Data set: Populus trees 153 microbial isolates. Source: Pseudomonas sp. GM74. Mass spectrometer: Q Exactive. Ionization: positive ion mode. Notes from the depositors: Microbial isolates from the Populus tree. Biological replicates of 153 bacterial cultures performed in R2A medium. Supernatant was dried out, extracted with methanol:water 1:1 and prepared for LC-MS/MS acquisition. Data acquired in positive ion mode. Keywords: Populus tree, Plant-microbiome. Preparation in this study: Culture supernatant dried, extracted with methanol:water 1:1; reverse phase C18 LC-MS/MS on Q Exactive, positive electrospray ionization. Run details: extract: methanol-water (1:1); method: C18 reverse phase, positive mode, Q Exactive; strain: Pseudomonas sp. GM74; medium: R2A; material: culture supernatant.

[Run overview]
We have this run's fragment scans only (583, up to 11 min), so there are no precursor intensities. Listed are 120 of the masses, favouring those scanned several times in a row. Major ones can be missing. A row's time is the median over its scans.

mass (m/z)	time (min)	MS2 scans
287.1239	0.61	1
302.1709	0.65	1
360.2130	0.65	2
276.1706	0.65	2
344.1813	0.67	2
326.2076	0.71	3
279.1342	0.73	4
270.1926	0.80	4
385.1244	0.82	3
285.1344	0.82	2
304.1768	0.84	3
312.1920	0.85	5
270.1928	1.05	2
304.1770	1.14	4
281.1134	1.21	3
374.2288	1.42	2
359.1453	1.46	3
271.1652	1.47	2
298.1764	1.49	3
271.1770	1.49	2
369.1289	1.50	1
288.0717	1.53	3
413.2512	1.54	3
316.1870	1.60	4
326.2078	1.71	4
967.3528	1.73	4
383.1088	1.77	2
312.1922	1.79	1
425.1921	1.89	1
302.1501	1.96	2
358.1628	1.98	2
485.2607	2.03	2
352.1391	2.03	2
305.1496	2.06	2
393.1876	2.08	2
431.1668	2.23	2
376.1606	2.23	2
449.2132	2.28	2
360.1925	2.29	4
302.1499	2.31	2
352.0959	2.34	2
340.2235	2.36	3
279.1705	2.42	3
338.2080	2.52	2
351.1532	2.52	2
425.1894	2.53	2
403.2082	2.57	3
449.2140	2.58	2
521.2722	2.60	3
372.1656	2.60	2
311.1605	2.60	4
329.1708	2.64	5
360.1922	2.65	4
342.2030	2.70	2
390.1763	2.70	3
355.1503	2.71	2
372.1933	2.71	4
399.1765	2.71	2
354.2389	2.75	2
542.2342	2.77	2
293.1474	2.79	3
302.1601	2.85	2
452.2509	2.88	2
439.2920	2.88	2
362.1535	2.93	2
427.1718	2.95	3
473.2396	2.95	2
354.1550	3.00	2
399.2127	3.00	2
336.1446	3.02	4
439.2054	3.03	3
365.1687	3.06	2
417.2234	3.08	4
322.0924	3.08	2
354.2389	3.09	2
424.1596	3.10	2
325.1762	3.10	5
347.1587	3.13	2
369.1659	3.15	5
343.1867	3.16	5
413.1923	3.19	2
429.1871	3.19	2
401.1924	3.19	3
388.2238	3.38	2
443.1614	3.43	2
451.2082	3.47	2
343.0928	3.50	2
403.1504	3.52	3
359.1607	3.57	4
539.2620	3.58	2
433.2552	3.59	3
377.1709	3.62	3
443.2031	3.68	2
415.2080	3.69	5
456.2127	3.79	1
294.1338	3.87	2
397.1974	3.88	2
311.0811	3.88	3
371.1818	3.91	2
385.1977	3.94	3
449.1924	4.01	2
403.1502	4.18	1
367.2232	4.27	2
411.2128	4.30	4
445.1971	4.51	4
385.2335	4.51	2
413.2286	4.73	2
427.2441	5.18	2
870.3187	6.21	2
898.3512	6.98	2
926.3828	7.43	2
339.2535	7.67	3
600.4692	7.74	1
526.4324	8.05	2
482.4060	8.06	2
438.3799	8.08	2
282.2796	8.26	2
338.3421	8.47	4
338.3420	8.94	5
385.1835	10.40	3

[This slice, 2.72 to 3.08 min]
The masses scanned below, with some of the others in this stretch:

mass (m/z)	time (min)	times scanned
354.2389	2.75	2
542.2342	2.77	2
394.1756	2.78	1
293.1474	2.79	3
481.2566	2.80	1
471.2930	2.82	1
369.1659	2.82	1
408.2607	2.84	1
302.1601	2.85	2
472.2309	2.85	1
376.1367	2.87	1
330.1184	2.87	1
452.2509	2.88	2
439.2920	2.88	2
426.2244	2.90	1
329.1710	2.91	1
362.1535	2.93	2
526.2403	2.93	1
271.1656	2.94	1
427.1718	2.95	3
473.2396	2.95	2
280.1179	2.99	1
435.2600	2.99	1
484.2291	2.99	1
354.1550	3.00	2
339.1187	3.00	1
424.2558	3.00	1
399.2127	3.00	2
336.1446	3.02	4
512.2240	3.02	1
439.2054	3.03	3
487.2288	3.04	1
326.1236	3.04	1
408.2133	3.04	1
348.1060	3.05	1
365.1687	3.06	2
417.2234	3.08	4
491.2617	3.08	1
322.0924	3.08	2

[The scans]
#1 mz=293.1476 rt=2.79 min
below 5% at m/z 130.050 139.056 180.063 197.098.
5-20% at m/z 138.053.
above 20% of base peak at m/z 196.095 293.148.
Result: C13H22N2NaO4+; most likely C13H22N2O4 as [M+Na]+. No structure assigned. (p = 0.99). Likely class: Carboxylic acids and derivatives.
Possible structures for C13H22N2O4 [M+Na]+ (probability):
  CCC(C)C(NC(C)=O)C(=O)N1CCCC1C(=O)O (in silico): 0.06
  CC(=O)NC(CC(C)C)C(=O)N1CCCC1C(=O)O: 0.04
  none of these: 0.90
Peak formulas, by exact mass:
  138.053 = C5H9NNaO2+
  196.095 = C8H15NNaO3+ (loss of C5H7NO)
  293.148 = C13H22N2NaO4+ precursor

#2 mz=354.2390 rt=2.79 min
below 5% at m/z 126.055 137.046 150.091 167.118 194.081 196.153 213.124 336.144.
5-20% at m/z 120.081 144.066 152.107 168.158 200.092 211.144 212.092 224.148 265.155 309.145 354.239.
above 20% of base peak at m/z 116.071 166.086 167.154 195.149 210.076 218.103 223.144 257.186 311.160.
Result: C18H32N3O4+; most likely C18H31N3O4 as [M+H]+. No structure assigned. (p = 0.76). Likely class: Carboxylic acids and derivatives.
Peak formulas, by exact mass:
  116.071 = C5H10NO2+
  120.081 = C8H10N+
  144.066 = C6H10NO3+
  150.091 = C9H12NO+
  152.107 = C9H14NO+
  166.086 = C9H12NO2+
  167.154 = C10H19N2+
  195.149 = C11H19N2O+
  200.092 = C9H14NO4+
  210.076 = C10H12NO4+
  211.144 = C11H19N2O2+
  212.092 = C10H14NO4+
  223.144 = C12H19N2O2+
  257.186 = C13H25N2O3+ (loss of C5H7NO)
  265.155 = C14H21N2O3+ (loss of C4H11NO)
  354.239 = C18H32N3O4+ precursor

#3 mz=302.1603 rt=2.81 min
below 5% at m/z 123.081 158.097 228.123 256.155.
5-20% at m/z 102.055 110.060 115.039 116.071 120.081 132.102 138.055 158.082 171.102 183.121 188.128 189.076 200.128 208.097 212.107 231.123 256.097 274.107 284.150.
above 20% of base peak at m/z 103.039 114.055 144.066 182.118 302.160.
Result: Composition C14H24NO6+; not identified further. (p = 0.99).
Peak formulas, by exact mass:
  102.055 = C4H8NO2+
  103.039 = C4H7O3+
  110.060 = C6H8NO+
  114.055 = C5H8NO2+
  115.039 = C5H7O3+
  116.071 = C5H10NO2+
  120.081 = C8H10N+
  123.081 = C8H11O+
  132.102 = C6H14NO2+
  138.055 = C7H8NO2+
  144.066 = C6H10NO3+
  158.082 = C7H12NO3+
  158.097 = C11H12N+
  171.102 = C9H15O3+
  182.118 = C10H16NO2+
  188.128 = C9H18NO3+
  189.076 = C8H13O5+
  200.128 = C10H18NO3+
  208.097 = C11H14NO3+
  212.107 = C14H14NO+
  228.123 = C11H18NO4+ (loss of C3H6O2)
  231.123 = C11H19O5+ (loss of C3H5NO)
  256.155 = C13H22NO4+ (loss of CH2O2)
  284.150 = C14H22NO5+ (loss of H2O)
  302.160 = C14H24NO6+ precursor

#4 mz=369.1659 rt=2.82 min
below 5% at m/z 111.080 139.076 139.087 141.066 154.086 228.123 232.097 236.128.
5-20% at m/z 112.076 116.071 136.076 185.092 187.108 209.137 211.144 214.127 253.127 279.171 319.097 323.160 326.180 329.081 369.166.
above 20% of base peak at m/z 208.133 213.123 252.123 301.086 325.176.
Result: C17H25N2O7+; most likely C17H24N2O7 as [M+H]+. No structure assigned. (p = 0.96).
Peak formulas, by exact mass:
  112.076 = C6H10NO+
  116.071 = C5H10NO2+
  136.076 = C8H10NO+
  185.092 = C8H13N2O3+
  187.108 = C8H15N2O3+
  208.133 = C12H18NO2+
  211.144 = C11H19N2O2+
  213.123 = C10H17N2O3+
  252.123 = C13H18NO4+
  279.171 = C15H23N2O3+ (loss of C2H2O4)
  323.160 = C16H23N2O5+ (loss of CH2O2)
  325.176 = C16H25N2O5+ (loss of CO2)
  369.166 = C17H25N2O7+ precursor

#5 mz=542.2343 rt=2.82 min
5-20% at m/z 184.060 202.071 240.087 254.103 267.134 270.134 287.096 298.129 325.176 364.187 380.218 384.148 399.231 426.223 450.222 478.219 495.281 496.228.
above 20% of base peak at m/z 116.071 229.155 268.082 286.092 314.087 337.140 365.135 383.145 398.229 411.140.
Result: Ranked ion formulas (unconfirmed): C24H36N3O11+ 0.74. Top candidate: [M+H]+ of C24H35N3O11. Assuming C24H36N3O11+: assigned product ions: 496.228 C23H34N3O9+, 478.219 C23H32N3O8+, 426.223 C20H32N3O7+, 411.140 C18H23N2O9+, 398.229 C19H32N3O6+, 383.145 C17H23N2O8+, 380.218 C19H30N3O5+, 365.135 C17H21N2O7+, 364.187 C18H26N3O5+, 337.140 C16H21N2O6+, 325.176 C16H25N2O5+, 314.087 C13H16NO8+, 298.129 C14H20NO6+, 286.092 C12H16NO7+, 270.134 C13H20NO5+, 268.082 C12H14NO6+, 267.134 C13H19N2O4+, 254.103 C12H16NO5+, 240.087 C11H14NO5+, 229.155 C11H21N2O3+, 202.071 C8H12NO5+, 184.060 C8H10NO4+, 116.071 C5H10NO2+. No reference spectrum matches.

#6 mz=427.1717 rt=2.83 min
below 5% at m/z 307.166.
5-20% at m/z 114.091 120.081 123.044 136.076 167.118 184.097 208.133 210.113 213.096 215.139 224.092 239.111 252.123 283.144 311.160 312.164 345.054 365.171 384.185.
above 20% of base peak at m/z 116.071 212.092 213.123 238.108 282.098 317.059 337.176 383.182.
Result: Ion formula probably C19H27N2O9+. Another ion of the same compound would help confirm this. (p = 0.73).
Peak formulas, by exact mass:
  114.091 = C6H12NO+
  116.071 = C5H10NO2+
  120.081 = C8H10N+
  123.044 = C7H7O2+
  136.076 = C8H10NO+
  167.118 = C9H15N2O+
  184.097 = C9H14NO3+
  208.133 = C12H18NO2+
  210.113 = C11H16NO3+
  212.092 = C10H14NO4+
  213.123 = C10H17N2O3+
  215.139 = C10H19N2O3+
  224.092 = C11H14NO4+
  238.108 = C12H16NO4+
  252.123 = C13H18NO4+
  282.098 = C13H16NO6+
  283.144 = C17H19N2O2+
  307.166 = C16H23N2O4+
  311.160 = C15H23N2O5+
  337.176 = C17H25N2O5+ (loss of C2H2O4)
  365.171 = C18H25N2O6+ (loss of CH2O3)
  383.182 = C18H27N2O7+ (loss of CO2)

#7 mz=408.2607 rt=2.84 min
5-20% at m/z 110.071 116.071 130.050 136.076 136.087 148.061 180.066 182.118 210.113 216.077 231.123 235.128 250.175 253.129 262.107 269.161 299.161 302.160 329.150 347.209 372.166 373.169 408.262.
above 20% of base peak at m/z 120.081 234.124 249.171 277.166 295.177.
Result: Ion formula probably C20H34N5O4+. (p = 0.53).
Peak formulas, by exact mass:
  110.071 = C5H8N3+
  116.071 = C5H10NO2+
  120.081 = C8H10N+
  130.050 = C5H8NO3+
  136.076 = C8H10NO+
  136.087 = C7H10N3+
  148.061 = C5H10NO4+
  180.066 = C9H10NO3+
  182.118 = C10H16NO2+
  210.113 = C11H16NO3+
  216.077 = C11H10N3O2+
  234.124 = C12H16N3O2+
  249.171 = C13H21N4O+
  253.129 = C11H17N4O3+
  262.107 = C14H16NO4+
  269.161 = C12H21N4O3+
  277.166 = C14H21N4O2+
  295.177 = C14H23N4O3+
  347.209 = C18H27N4O3+ (loss of C2H7NO)
  408.262 = C20H34N5O4+ precursor

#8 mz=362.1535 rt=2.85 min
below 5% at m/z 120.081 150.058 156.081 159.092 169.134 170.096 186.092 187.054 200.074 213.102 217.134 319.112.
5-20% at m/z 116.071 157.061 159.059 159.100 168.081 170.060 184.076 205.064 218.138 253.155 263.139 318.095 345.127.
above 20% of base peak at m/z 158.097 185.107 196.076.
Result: C18H24N3O3S+; most likely C18H23N3O3S as [M+H]+. No structure assigned. (p = 0.97). Likely class: Carboxylic acids and derivatives.
Possible structures for C18H23N3O3S [M+H]+ (probability):
  CSCCC(NC(=O)C1Cc2c([nH]c3ccccc23)C(C)N1)C(=O)O (in silico): 0.18
  none of these: 0.82
Peak formulas, by exact mass:
  116.071 = C5H10NO2+
  120.081 = C8H10N+
  150.058 = C5H12NO2S+
  157.061 = C6H9N2O3+
  158.097 = C11H12N+
  159.059 = C6H11N2OS+
  185.107 = C12H13N2+
  213.102 = C13H13N2O+
  217.134 = C13H17N2O+
  253.155 = C13H21N2O3+
  263.139 = C14H19N2O3+ (loss of C4H5NS)
  345.127 = C18H21N2O3S+ (loss of NH3)

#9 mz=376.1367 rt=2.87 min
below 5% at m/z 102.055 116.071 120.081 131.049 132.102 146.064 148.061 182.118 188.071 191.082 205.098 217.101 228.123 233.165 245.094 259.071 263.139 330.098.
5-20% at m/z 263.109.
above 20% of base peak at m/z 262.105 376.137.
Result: Ion formula probably C17H23NNaO7+. (p = 0.67).
Peak formulas, by exact mass:
  262.105 = C12H17NNaO4+
  376.137 = C17H23NNaO7+ precursor

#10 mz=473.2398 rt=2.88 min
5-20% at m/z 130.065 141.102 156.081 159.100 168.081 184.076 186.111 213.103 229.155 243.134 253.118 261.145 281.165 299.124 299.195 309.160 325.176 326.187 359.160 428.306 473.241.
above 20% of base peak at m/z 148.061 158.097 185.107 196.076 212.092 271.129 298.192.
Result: C24H33N4O6+; most likely C24H32N4O6 as [M+H]+. No structure assigned. (p = 0.97).
Peak formulas, by exact mass:
  130.065 = C9H8N+
  141.102 = C7H13N2O+
  148.061 = C5H10NO4+
  156.081 = C11H10N+
  158.097 = C11H12N+
  168.081 = C12H10N+
  184.076 = C12H10NO+
  185.107 = C12H13N2+
  196.076 = C13H10NO+
  212.092 = C10H14NO4+
  229.155 = C11H21N2O3+
  243.134 = C11H19N2O4+
  253.118 = C12H17N2O4+
  261.145 = C11H21N2O5+
  271.129 = C12H19N2O5+
  281.165 = C18H21N2O+
  298.192 = C18H24N3O+
  299.124 = C13H19N2O6+
  309.160 = C19H21N2O2+
  325.176 = C16H25N2O5+
  326.187 = C19H24N3O2+
  359.160 = C19H23N2O5+
  473.241 = C24H33N4O6+ precursor

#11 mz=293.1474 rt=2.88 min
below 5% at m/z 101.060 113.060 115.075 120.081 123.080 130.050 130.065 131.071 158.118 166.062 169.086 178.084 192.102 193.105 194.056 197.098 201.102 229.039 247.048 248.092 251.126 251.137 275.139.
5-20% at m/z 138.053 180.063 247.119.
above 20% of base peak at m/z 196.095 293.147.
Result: C13H22N2NaO4+; most likely C13H22N2O4 as [M+Na]+. No structure assigned. (p = 0.94). Likely class: Carboxylic acids and derivatives.
Possible structures for C13H22N2O4 [M+Na]+ (probability):
  CCC(C)C(NC(C)=O)C(=O)N1CCCC1C(=O)O (in silico): 0.06
  CC(=O)NC(CC(C)C)C(=O)N1CCCC1C(=O)O: 0.04
  none of these: 0.90
Peak formulas, by exact mass:
  120.081 = C8H10N+
  123.080 = C8H11O+
  130.050 = C5H8NO3+
  138.053 = C5H9NNaO2+
  180.063 = C7H11NNaO3+
  196.095 = C8H15NNaO3+ (loss of C5H7NO)
  293.147 = C13H22N2NaO4+ precursor

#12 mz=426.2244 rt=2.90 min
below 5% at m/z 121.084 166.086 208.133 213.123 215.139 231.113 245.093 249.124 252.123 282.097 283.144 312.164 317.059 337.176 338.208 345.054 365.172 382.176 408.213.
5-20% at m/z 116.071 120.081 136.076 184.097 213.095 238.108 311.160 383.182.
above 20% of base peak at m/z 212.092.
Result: Small ions: 136.076 C8H10NO+, 120.081 C8H10N+, 116.071 C5H10NO2+. Ranked ion formulas (unconfirmed): C20H32N3O7+ 0.33. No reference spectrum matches.

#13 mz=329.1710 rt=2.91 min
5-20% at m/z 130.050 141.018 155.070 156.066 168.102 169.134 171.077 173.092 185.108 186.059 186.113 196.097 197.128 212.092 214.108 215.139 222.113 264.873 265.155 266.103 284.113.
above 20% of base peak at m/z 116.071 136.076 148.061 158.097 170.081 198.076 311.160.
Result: C15H25N2O6+; most likely C15H24N2O6 as [M+H]+. No structure assigned. A better scan would help confirm this. (p = 0.88).
Peak formulas, by exact mass:
  116.071 = C5H10NO2+
  130.050 = C5H8NO3+
  136.076 = C8H10NO+
  141.018 = C6H5O4+
  148.061 = C5H10NO4+
  155.070 = C8H11O3+
  156.066 = C7H10NO3+
  158.097 = C11H12N+
  168.102 = C9H14NO2+
  169.134 = C9H17N2O+
  170.081 = C8H12NO3+
  171.077 = C7H11N2O3+
  173.092 = C7H13N2O3+
  185.108 = C12H13N2+
  186.113 = C9H16NO3+
  196.097 = C10H14NO3+
  197.128 = C10H17N2O2+
  198.076 = C9H12NO4+
  212.092 = C10H14NO4+
  214.108 = C10H16NO4+
  215.139 = C10H19N2O3+
  222.113 = C12H16NO3+
  265.155 = C14H21N2O3+ (loss of CH2O2 + H2O)
  266.103 = C13H16NO5+
  284.113 = C13H18NO6+ (loss of C2H7N)
  311.160 = C15H23N2O5+ (loss of H2O)

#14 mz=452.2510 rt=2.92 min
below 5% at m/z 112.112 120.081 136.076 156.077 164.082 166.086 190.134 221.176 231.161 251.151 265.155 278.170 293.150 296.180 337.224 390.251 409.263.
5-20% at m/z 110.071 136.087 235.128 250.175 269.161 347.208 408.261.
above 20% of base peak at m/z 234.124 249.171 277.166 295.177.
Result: Ion formula probably C21H34N5O6+. (p = 0.60).
Peak formulas, by exact mass:
  110.071 = C5H8N3+
  112.112 = C7H14N+
  136.087 = C7H10N3+
  164.082 = C8H10N3O+
  234.124 = C12H16N3O2+
  249.171 = C13H21N4O+
  269.161 = C12H21N4O3+
  277.166 = C14H21N4O2+
  295.177 = C14H23N4O3+
  347.208 = C18H27N4O3+
  408.261 = C20H34N5O4+ (loss of CO2)

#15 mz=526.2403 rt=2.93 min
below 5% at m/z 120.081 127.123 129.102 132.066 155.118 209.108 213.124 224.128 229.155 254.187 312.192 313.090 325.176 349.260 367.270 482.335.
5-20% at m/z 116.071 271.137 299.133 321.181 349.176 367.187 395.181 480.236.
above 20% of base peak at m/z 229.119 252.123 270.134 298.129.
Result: Ranked ion formulas (unconfirmed): C24H36N3O10+ 0.51; C25H40N3O5S2+ 0.17. Top candidate: [M+H]+ of C24H35N3O10. Assuming C24H36N3O10+: assigned product ions: 480.236 C23H34N3O8+, 395.181 C19H27N2O7+, 367.187 C18H27N2O6+, 349.176 C18H25N2O5+, 321.181 C17H25N2O4+, 298.129 C14H20NO6+, 270.134 C13H20NO5+, 252.123 C13H18NO4+, 229.119 C10H17N2O4+, 132.066 C5H10NO3+, 116.071 C5H10NO2+. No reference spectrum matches.

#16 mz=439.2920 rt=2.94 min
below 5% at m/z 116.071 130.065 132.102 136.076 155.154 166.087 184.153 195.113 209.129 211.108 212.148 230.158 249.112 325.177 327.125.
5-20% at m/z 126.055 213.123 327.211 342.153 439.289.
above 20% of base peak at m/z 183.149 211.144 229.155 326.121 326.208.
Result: C22H39N4O5+; most likely C22H38N4O5 as [M+H]+. No structure assigned. (p = 0.98). Likely class: Polypeptides.
Possible structures for C22H38N4O5 [M+H]+ (probability):
  CC(C)CC(N)C(=O)N1CCCC1C(=O)N1CCCC1C(=O)NC(CC(C)C)C(=O)O: 0.09
  CCC(C)C(N)C(=O)N1CCCC1C(=O)N1CCCC1C(=O)NC(CC(C)C)C(=O)O (in silico): 0.07
  CCC(C)C(NC(=O)C1CCCN1C(=O)C1CCCN1C(=O)C(N)CC(C)C)C(=O)O (in silico): 0.04
  CCC(C)C(N)C(=O)N1CCCC1C(=O)N1CCCC1C(=O)NC(C(=O)O)C(C)CC (in silico): 0.04
  none of these: 0.76
Peak formulas, by exact mass:
  126.055 = C6H8NO2+
  183.149 = C10H19N2O+
  211.144 = C11H19N2O2+
  213.123 = C10H17N2O3+
  229.155 = C11H21N2O3+
  326.208 = C16H28N3O4+
  439.289 = C22H39N4O5+ precursor

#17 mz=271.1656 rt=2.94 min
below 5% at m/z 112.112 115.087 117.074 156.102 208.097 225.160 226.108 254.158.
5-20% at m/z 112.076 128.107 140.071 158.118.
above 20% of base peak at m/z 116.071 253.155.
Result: C13H23N2O4+; most likely C13H22N2O4 as [M+H]+. No structure assigned. (p = 0.98). Likely class: Carboxylic acids and derivatives.
Possible structures for C13H22N2O4 [M+H]+ (probability):
  CC(=O)NC(CC(C)C)C(=O)N1CCCC1C(=O)O: 0.06
  CCC(C)C(NC(C)=O)C(=O)N1CCCC1C(=O)O (in silico): 0.06
  CC(=O)NC(C(=O)N1CCCC1C(=O)O)C(C)(C)C: 0.03
  none of these: 0.85
Peak formulas, by exact mass:
  112.076 = C6H10NO+
  116.071 = C5H10NO2+
  128.107 = C7H14NO+
  140.071 = C7H10NO2+
  158.118 = C8H16NO2+
  253.155 = C13H21N2O3+ (loss of H2O)

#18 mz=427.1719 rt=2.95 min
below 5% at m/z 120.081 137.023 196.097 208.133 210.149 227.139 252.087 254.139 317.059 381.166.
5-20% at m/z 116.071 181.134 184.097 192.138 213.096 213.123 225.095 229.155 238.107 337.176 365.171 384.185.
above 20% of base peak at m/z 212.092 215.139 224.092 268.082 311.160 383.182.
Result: Ion formula probably C19H27N2O9+. Another ion of the same compound would help confirm this. (p = 0.58).
Peak formulas, by exact mass:
  116.071 = C5H10NO2+
  120.081 = C8H10N+
  137.023 = C7H5O3+
  181.134 = C10H17N2O+
  184.097 = C9H14NO3+
  192.138 = C12H18NO+
  196.097 = C10H14NO3+
  208.133 = C12H18NO2+
  210.149 = C12H20NO2+
  212.092 = C10H14NO4+
  213.123 = C10H17N2O3+
  215.139 = C10H19N2O3+
  224.092 = C11H14NO4+
  227.139 = C11H19N2O3+
  229.155 = C11H21N2O3+
  238.107 = C12H16NO4+
  254.139 = C13H20NO4+
  268.082 = C12H14NO6+
  311.160 = C15H23N2O5+
  337.176 = C17H25N2O5+ (loss of C2H2O4)
  365.171 = C18H25N2O6+ (loss of CH2O3)
  383.182 = C18H27N2O7+ (loss of CO2)

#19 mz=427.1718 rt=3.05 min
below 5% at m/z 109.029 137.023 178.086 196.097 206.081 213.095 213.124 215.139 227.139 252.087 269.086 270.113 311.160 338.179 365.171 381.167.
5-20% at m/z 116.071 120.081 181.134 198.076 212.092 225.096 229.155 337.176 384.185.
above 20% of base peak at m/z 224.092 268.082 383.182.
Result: Ion formula probably C19H27N2O9+. Another ion of the same compound would help confirm this. (p = 0.52).
Peak formulas, by exact mass:
  116.071 = C5H10NO2+
  120.081 = C8H10N+
  181.134 = C10H17N2O+
  198.076 = C9H12NO4+
  212.092 = C10H14NO4+
  213.124 = C10H17N2O3+
  224.092 = C11H14NO4+
  229.155 = C11H21N2O3+
  268.082 = C12H14NO6+
  311.160 = C15H23N2O5+
  337.176 = C17H25N2O5+ (loss of C2H2O4)
  365.171 = C18H25N2O6+ (loss of CH2O3)
  383.182 = C18H27N2O7+ (loss of CO2)

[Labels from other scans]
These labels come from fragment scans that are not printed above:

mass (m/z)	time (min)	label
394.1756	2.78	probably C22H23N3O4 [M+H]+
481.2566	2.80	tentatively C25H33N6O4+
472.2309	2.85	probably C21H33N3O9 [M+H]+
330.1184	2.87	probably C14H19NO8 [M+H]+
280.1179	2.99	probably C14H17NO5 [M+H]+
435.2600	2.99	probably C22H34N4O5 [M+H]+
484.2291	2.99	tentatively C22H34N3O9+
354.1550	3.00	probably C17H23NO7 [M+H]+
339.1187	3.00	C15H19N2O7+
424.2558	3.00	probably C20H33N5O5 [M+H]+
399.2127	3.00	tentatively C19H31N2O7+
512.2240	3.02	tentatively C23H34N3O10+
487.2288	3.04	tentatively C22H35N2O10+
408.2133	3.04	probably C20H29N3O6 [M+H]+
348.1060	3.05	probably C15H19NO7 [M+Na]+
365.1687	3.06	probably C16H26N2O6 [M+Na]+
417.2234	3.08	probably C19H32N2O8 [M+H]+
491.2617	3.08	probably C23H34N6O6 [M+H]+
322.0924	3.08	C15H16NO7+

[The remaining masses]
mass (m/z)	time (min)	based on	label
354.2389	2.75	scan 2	probably C18H31N3O4 [M+H]+
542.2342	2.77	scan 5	unknown
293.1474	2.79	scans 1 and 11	probably C13H22N2O4 [M+Na]+
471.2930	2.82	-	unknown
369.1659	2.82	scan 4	probably C17H24N2O7 [M+H]+
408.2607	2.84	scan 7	tentatively C20H34N5O4+
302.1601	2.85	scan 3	C14H24NO6+
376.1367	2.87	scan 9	tentatively C17H23NNaO7+
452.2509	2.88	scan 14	tentatively C21H34N5O6+
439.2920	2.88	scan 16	probably C22H38N4O5 [M+H]+
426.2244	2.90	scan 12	unknown
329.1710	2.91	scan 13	probably C15H24N2O6 [M+H]+
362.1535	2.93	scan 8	probably C18H23N3O3S [M+H]+
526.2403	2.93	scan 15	unknown
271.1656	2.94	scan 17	probably C13H22N2O4 [M+H]+
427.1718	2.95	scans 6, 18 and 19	tentatively C19H27N2O9+
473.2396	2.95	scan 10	probably C24H32N4O6 [M+H]+
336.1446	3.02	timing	probably [M+H-H2O]+ of the molecule that gives 354.1550 (C17H23NO7)
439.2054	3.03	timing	probably [M+Na]+ of the molecule that gives 417.2234 (C19H32N2O8)
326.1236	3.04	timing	probably [M+H]+ of the molecule that gives 348.1060 (C15H19NO7)

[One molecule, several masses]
- At 3.00 min, 2 masses probably come from one molecule, C17H23NO7: 354.1550 [M+H]+ and 336.1446 [M+H-H2O]+.
- At 3.05 min, 2 masses probably come from one molecule, C15H19NO7: 348.1060 [M+Na]+ and 326.1236 [M+H]+.
- At 3.08 min, 2 masses probably come from one molecule, C19H32N2O8: 417.2234 [M+H]+ and 439.2054 [M+Na]+.